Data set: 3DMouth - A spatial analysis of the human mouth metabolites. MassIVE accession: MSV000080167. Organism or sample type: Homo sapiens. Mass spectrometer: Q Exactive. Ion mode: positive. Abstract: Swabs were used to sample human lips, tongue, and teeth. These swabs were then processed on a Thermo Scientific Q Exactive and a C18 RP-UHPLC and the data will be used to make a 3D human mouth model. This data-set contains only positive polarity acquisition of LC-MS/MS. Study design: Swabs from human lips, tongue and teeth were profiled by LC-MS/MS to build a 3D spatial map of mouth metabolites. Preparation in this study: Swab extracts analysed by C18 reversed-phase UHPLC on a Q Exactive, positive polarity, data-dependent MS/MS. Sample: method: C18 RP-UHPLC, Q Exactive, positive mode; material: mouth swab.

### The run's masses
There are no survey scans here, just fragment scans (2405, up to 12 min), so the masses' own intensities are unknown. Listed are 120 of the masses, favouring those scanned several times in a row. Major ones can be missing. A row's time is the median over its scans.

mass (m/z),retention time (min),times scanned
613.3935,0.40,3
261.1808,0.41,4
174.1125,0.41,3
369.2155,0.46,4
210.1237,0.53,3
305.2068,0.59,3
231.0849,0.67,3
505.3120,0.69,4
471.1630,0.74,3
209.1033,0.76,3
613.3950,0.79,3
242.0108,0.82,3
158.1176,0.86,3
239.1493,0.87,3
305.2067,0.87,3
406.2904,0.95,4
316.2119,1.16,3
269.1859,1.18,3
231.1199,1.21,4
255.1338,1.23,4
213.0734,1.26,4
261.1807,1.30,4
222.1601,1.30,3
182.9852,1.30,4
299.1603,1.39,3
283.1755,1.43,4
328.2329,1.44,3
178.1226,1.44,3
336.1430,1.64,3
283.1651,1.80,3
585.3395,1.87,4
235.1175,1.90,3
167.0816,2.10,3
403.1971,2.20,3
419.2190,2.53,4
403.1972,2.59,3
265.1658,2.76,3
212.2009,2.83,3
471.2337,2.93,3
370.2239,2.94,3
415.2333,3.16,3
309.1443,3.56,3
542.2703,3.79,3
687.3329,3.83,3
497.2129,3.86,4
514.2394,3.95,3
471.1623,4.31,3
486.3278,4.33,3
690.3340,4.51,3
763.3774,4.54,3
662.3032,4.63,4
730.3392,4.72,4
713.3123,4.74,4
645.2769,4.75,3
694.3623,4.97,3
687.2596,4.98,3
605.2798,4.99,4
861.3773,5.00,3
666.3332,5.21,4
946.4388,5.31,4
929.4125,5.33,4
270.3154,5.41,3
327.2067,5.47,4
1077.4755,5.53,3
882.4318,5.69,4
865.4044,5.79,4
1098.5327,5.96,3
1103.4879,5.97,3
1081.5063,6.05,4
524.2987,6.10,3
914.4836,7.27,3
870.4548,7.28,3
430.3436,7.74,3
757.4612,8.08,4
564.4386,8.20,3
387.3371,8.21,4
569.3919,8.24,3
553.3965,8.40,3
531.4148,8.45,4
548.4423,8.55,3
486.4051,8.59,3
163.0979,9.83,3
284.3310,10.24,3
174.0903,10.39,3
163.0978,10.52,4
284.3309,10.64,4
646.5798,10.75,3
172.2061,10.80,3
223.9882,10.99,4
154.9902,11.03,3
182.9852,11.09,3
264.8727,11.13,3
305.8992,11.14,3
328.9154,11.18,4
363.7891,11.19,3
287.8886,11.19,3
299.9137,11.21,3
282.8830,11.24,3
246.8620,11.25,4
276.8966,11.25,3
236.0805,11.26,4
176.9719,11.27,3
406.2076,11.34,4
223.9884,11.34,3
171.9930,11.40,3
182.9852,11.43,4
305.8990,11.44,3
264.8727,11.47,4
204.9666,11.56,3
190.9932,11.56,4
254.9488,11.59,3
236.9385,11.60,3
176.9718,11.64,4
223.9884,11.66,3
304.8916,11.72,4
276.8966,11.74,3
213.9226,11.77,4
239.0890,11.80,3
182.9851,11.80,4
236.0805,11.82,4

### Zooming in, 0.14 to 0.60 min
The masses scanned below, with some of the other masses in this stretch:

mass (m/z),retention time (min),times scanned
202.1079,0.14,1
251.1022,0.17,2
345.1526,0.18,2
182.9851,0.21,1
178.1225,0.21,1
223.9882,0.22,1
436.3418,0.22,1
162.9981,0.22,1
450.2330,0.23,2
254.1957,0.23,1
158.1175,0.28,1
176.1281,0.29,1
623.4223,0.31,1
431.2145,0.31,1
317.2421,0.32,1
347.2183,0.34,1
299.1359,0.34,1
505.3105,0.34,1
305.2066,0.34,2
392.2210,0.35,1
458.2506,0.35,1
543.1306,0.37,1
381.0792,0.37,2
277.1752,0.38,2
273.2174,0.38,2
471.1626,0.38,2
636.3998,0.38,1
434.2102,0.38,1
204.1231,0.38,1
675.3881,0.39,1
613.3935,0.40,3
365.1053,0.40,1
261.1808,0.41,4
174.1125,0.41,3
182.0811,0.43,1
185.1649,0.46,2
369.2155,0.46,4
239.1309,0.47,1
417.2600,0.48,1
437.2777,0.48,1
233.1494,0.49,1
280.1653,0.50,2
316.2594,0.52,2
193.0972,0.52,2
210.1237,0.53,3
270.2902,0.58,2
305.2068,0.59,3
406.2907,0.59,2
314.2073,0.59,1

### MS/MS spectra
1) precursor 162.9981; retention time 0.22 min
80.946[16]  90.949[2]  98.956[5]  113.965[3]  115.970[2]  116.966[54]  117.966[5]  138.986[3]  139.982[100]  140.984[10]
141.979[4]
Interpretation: Likely inorganic or metal-containing ion.

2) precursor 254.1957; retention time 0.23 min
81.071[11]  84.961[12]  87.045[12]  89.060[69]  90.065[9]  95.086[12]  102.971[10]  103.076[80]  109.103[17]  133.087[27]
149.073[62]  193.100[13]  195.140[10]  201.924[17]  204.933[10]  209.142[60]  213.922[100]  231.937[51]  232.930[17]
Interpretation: Best ion formula, uncertain: C11H28NO5+. Some main peaks are unassigned, so the spectrum may be mixed.

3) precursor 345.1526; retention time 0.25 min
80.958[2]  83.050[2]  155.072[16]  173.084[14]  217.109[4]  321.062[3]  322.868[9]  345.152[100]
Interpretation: The ion is C14H26NaO8+. Another ion of the same compound would help confirm this.

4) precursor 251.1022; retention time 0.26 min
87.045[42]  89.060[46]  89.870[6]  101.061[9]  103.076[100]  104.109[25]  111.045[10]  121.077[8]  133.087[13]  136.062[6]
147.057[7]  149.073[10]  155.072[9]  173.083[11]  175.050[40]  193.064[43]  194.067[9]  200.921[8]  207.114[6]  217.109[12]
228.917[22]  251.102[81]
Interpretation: By mass alone: 104.109 C5H14NO+, 89.060 C4H9O2+, 87.045 C4H7O2+. Often a marker: 104.109 (choline), 89.060 (polyethylene glycol unit); isomers are possible. No confident formula. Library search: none.

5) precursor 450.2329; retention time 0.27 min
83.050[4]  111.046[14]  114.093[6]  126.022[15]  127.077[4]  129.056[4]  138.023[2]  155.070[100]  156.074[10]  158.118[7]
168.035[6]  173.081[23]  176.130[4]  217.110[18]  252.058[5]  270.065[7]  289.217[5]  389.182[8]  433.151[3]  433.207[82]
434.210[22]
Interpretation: Likely 1,4,7,14,17,20-hexaoxacyclohexacosane-8,13,21,26-tetrone, O=C1CCCCC(=O)OCCOCCOC(=O)CCCCC(=O)OCCOCCO1 (C20H32O10, [M+NH4]+).
Chance of each structure for C20H32O10 [M+NH4]+:
- 1,4,7,14,17,20-hexaoxacyclohexacosane-8,13,21,26-tetrone, O=C1CCCCC(=O)OCCOCCOC(=O)CCCCC(=O)OCCOCCO1, p=0.72
- not listed, p=0.28
Peak formulas, by exact mass:
- 111.046 = C6H7O2+
- 158.118 = C8H16NO2+
- 289.217 = C19H29O2+
- 389.182 = C18H29O9+
- 433.207 = C20H33O10+

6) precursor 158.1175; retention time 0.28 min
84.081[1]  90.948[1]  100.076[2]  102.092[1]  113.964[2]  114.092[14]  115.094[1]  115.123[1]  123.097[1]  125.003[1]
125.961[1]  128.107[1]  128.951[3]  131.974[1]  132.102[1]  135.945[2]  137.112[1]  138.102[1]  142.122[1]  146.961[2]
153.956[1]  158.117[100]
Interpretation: Likely formula C8H15NO2 ([M+H]+, ion C8H16NO2+). This scan alone may not settle the call.
Peak formulas, by exact mass:
- 84.081 = C5H10N+
- 100.076 = C5H10NO+
- 102.092 = C5H12NO+
- 114.092 = C6H12NO+
- 128.107 = C7H14NO+
- 132.102 = C6H14NO2+
- 158.117 = C8H16NO2+ precursor

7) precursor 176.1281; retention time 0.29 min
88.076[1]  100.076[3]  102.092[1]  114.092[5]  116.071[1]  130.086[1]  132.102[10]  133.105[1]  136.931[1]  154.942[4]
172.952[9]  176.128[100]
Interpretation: Likely formula C8H17NO3 ([M+H]+, ion C8H18NO3+).
Chance of each structure for C8H18NO3 [M]+:
- 2-[4-(2-hydroxyethyl)morpholin-4-ium-4-yl]ethanol, OCC[N+]1(CCO)CCOCC1, p=0.10
- not listed, p=0.90
Peak formulas, by exact mass:
- 88.076 = C4H10NO+
- 100.076 = C5H10NO+
- 102.092 = C5H12NO+
- 114.092 = C6H12NO+
- 116.071 = C5H10NO2+
- 130.086 = C6H12NO2+
- 132.102 = C6H14NO2+
- 176.128 = C8H18NO3+ precursor

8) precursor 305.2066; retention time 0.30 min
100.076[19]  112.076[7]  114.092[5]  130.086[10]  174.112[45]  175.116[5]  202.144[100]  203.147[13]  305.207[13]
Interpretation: Tentative formulas, best first: C14H29N2O5+ 0.58. The first would be C14H28N2O5 as [M+H]+. Under C14H29N2O5+: assigned product ions: 202.144 C10H20NO3+, 174.112 C8H16NO3+, 130.086 C6H12NO2+, 114.092 C6H12NO+, 112.076 C6H10NO+, 100.076 C5H10NO+. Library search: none.

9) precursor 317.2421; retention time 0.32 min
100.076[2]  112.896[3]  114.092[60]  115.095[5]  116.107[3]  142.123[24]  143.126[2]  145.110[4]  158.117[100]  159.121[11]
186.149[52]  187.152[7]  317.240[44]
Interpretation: Tentative formulas, best first: C16H33N2O4+ 0.51. The first would be C16H32N2O4 as [M+H]+. Under C16H33N2O4+: fragments: 186.149 C10H20NO2+, 158.117 C8H16NO2+, 142.123 C8H16NO+, 114.092 C6H12NO+. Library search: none.

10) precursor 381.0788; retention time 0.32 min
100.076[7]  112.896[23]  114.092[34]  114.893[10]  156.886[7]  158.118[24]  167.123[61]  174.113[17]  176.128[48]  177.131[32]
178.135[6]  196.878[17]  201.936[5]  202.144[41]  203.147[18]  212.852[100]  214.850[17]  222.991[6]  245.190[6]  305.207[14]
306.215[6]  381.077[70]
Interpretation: Likely inorganic or metal-containing ion. This scan alone may not settle the call.

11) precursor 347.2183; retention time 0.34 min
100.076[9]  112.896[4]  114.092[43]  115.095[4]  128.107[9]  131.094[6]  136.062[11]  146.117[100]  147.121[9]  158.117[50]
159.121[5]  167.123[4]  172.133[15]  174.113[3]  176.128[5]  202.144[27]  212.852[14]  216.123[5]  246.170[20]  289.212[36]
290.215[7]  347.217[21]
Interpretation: Tentative formulas, best first: C16H31N2O6+ 0.18. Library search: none.

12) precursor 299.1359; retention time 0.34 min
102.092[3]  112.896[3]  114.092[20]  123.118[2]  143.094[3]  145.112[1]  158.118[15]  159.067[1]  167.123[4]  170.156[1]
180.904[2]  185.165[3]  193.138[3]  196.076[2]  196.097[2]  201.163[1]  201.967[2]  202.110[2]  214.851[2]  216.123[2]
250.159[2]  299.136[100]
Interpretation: Best ion formula, uncertain: C12H24KN2O4+. Another ion of the same compound would help confirm this.
Peak formulas, by exact mass:
- 102.092 = C5H12NO+
- 114.092 = C6H12NO+
- 123.118 = C9H15+
- 158.118 = C8H16NO2+
- 170.156 = C10H20NO+
- 185.165 = C10H21N2O+
- 196.076 = C8H15KNO2+
- 196.097 = C10H14NO3+
- 216.123 = C10H18NO4+
- 299.136 = C12H24KN2O4+ precursor

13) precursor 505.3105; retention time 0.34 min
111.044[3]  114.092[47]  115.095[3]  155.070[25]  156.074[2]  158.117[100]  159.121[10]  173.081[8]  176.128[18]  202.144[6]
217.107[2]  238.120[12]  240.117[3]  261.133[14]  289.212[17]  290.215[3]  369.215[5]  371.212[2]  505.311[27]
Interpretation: Best ion formula, uncertain: C24H45N2O9+.
Peak formulas, by exact mass:
- 114.092 = C6H12NO+
- 158.117 = C8H16NO2+
- 176.128 = C8H18NO3+
- 202.144 = C10H20NO3+
- 261.133 = C12H21O6+
- 289.212 = C14H29N2O4+
- 369.215 = C16H33O9+
- 505.311 = C24H45N2O9+ precursor

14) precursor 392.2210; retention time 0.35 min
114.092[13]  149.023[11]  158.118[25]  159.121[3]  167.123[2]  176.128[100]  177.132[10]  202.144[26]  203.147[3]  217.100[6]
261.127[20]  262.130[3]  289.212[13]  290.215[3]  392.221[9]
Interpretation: Tentative formulas, best first: C17H34N3O5S+ 0.16. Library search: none.

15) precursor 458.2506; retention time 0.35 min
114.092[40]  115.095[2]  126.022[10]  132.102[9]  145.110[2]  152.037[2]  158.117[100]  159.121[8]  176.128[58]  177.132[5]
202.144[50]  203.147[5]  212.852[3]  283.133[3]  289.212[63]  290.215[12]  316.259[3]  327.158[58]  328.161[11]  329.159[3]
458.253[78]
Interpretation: Tentative formulas, best first: C21H36N3O8+ 0.14. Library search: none.

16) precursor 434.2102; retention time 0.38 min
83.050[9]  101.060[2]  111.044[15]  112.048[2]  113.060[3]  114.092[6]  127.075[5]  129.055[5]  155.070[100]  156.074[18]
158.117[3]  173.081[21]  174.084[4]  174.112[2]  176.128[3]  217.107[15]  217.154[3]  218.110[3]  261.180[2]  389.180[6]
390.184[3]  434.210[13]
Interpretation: Likely formula C20H32O10 ([M+H]+, ion C20H33O10+). What was isolated is the M+1 isotope of that ion.

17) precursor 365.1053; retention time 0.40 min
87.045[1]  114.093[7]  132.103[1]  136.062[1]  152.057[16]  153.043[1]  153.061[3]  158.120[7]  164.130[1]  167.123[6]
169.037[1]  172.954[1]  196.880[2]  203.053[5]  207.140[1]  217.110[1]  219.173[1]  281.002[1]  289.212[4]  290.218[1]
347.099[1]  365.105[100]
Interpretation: The ion is C12H22NaO11+. This scan alone may not settle the call.

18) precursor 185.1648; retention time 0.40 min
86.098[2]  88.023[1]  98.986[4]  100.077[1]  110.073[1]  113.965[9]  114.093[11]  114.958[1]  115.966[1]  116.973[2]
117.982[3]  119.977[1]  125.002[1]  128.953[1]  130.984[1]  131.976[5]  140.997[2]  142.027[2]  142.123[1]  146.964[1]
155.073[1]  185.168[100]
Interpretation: By mass alone: 86.098 C5H12N+. No confident formula. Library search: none.

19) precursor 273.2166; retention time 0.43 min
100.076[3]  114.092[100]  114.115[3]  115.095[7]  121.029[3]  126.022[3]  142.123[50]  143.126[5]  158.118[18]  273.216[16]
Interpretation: Tentative formulas, best first: C14H29N2O3+ 0.24. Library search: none.

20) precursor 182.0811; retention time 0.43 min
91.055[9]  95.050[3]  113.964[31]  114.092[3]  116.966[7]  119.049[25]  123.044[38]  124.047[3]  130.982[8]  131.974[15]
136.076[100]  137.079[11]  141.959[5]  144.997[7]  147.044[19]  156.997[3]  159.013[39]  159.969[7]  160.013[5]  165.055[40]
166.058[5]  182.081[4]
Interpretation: Likely Tyrosine, NC(Cc1ccc(O)cc1)C(=O)O (C9H11NO3, [M+H]+).
Chance of each structure for C9H11NO3 [M+H]+:
- Tyrosine, NC(Cc1ccc(O)cc1)C(=O)O, p=0.85
- not listed, p=0.15
Peak formulas, by exact mass:
- 91.055 = C7H7+ benzyl/tropylium
- 119.049 = C8H7O+
- 123.044 = C7H7O2+
- 136.076 = C8H10NO+ tyrosine immonium
- 147.044 = C9H7O2+
- 165.055 = C9H9O3+
- 182.081 = C9H12NO3+ precursor

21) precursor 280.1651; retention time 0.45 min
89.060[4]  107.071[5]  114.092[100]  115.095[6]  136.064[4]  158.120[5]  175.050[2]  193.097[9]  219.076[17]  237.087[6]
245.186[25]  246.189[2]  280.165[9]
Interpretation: Likely formula C14H21N3O3 ([M+H]+, ion C14H22N3O3+).
Peak formulas, by exact mass:
- 107.071 = C4H11O3+
- 114.092 = C6H12NO+
- 158.120 = C8H16NO2+
- 193.097 = C10H13N2O2+
- 280.165 = C14H22N3O3+ precursor

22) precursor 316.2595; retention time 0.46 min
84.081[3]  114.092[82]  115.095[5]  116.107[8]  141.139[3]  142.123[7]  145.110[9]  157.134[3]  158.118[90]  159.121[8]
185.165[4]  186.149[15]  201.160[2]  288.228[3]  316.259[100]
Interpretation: Tentative formulas, best first: C16H34N3O3+ 0.46. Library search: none.

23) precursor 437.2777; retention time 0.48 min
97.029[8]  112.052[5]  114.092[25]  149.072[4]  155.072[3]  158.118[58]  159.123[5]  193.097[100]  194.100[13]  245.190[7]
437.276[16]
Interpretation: Best ion formula, uncertain: C22H37N4O5+.
Peak formulas, by exact mass:
- 97.029 = C5H5O2+
- 114.092 = C6H12NO+
- 149.072 = C8H9N2O+
- 158.118 = C8H16NO2+
- 193.097 = C10H13N2O2+
- 245.190 = C17H25O+
- 437.276 = C22H37N4O5+ precursor

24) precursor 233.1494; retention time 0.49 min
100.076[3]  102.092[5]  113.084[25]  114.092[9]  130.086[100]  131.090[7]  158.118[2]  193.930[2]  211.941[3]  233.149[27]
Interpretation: Likely formula C10H20N2O4 ([M+H]+, ion C10H21N2O4+).
Chance of each structure for C10H20N2O4 [M+H]+:
- [O-][N+]1(CC[N+]2([O-])CCOCC2)CCOCC1 (in silico), p=0.12
- not listed, p=0.88
Peak formulas, by exact mass:
- 102.092 = C5H12NO+
- 114.092 = C6H12NO+
- 130.086 = C6H12NO2+
- 233.149 = C10H21N2O4+ precursor

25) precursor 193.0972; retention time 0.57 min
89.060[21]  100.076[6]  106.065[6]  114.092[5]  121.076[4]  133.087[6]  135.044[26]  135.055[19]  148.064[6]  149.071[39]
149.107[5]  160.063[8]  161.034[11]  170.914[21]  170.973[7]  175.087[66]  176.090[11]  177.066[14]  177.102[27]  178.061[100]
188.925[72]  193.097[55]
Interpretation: Likely formula C10H12N2O2 ([M+H]+, ion C10H13N2O2+).

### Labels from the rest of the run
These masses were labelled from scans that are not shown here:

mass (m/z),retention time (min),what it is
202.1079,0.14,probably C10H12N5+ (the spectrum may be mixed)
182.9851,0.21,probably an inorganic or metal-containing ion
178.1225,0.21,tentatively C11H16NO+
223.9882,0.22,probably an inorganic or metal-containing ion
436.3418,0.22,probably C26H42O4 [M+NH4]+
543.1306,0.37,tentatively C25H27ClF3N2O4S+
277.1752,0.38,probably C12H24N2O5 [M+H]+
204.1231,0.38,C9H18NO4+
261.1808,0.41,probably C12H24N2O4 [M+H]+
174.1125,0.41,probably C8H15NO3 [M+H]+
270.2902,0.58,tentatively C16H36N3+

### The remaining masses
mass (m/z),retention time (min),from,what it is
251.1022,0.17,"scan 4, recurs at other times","not assigned (perhaps background, or a peak's tail)"
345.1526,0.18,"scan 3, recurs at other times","probably C14H26NaO8+ (perhaps background, or a peak's tail)"
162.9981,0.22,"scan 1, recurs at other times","probably an inorganic or metal-containing ion (perhaps background, or a peak's tail)"
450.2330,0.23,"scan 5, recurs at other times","likely 1,4,7,14,17,20-hexaoxacyclohexacosane-8,13,21,26-tetrone, C20H32O10 [M+NH4]+, usually a lab contaminant (perhaps background, or a peak's tail)"
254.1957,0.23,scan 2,tentatively C11H28NO5+ (the spectrum may be mixed)
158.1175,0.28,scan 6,probably C8H15NO2 [M+H]+
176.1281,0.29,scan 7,probably C8H17NO3 [M+H]+
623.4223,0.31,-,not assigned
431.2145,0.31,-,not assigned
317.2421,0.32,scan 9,not assigned
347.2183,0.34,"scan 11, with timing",probably [2M+H]+ of the molecule that gives 174.1125 (C8H15NO3)
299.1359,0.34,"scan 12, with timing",probably [M+K]+ of the molecule that gives 261.1808 (C12H24N2O4)
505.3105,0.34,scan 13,tentatively C24H45N2O9+
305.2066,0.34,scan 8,not assigned
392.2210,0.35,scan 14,not assigned
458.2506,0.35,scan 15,not assigned
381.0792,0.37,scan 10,probably an inorganic or metal-containing ion
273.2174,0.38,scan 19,not assigned
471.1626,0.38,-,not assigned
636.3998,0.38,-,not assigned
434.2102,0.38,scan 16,perhaps an isotope peak of C20H33O10+
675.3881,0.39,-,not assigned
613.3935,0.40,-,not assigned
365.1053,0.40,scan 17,probably C12H22NaO11+
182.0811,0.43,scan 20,"likely Tyrosine, C9H11NO3 [M+H]+"
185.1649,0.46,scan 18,not assigned
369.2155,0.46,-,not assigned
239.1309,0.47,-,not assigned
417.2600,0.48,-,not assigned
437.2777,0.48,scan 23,tentatively C22H37N4O5+
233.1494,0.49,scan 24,probably C10H20N2O4 [M+H]+
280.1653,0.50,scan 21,probably C14H21N3O3 [M+H]+
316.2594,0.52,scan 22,not assigned
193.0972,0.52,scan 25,probably C10H12N2O2 [M+H]+
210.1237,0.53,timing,probably [M+NH4]+ of the molecule that gives 193.0972 (C10H12N2O2)
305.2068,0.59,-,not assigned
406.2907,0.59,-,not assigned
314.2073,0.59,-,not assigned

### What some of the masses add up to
- At 0.41 min, 2 masses probably come from one molecule, C12H24N2O4: 261.1808 [M+H]+ and 299.1359 [M+K]+.
- At 0.41 min, 2 masses probably come from one molecule, C8H15NO3: 174.1125 [M+H]+ and 347.2183 [2M+H]+.
- At 0.52 min, 2 masses probably come from one molecule, C10H12N2O2: 193.0972 [M+H]+ and 210.1237 [M+NH4]+.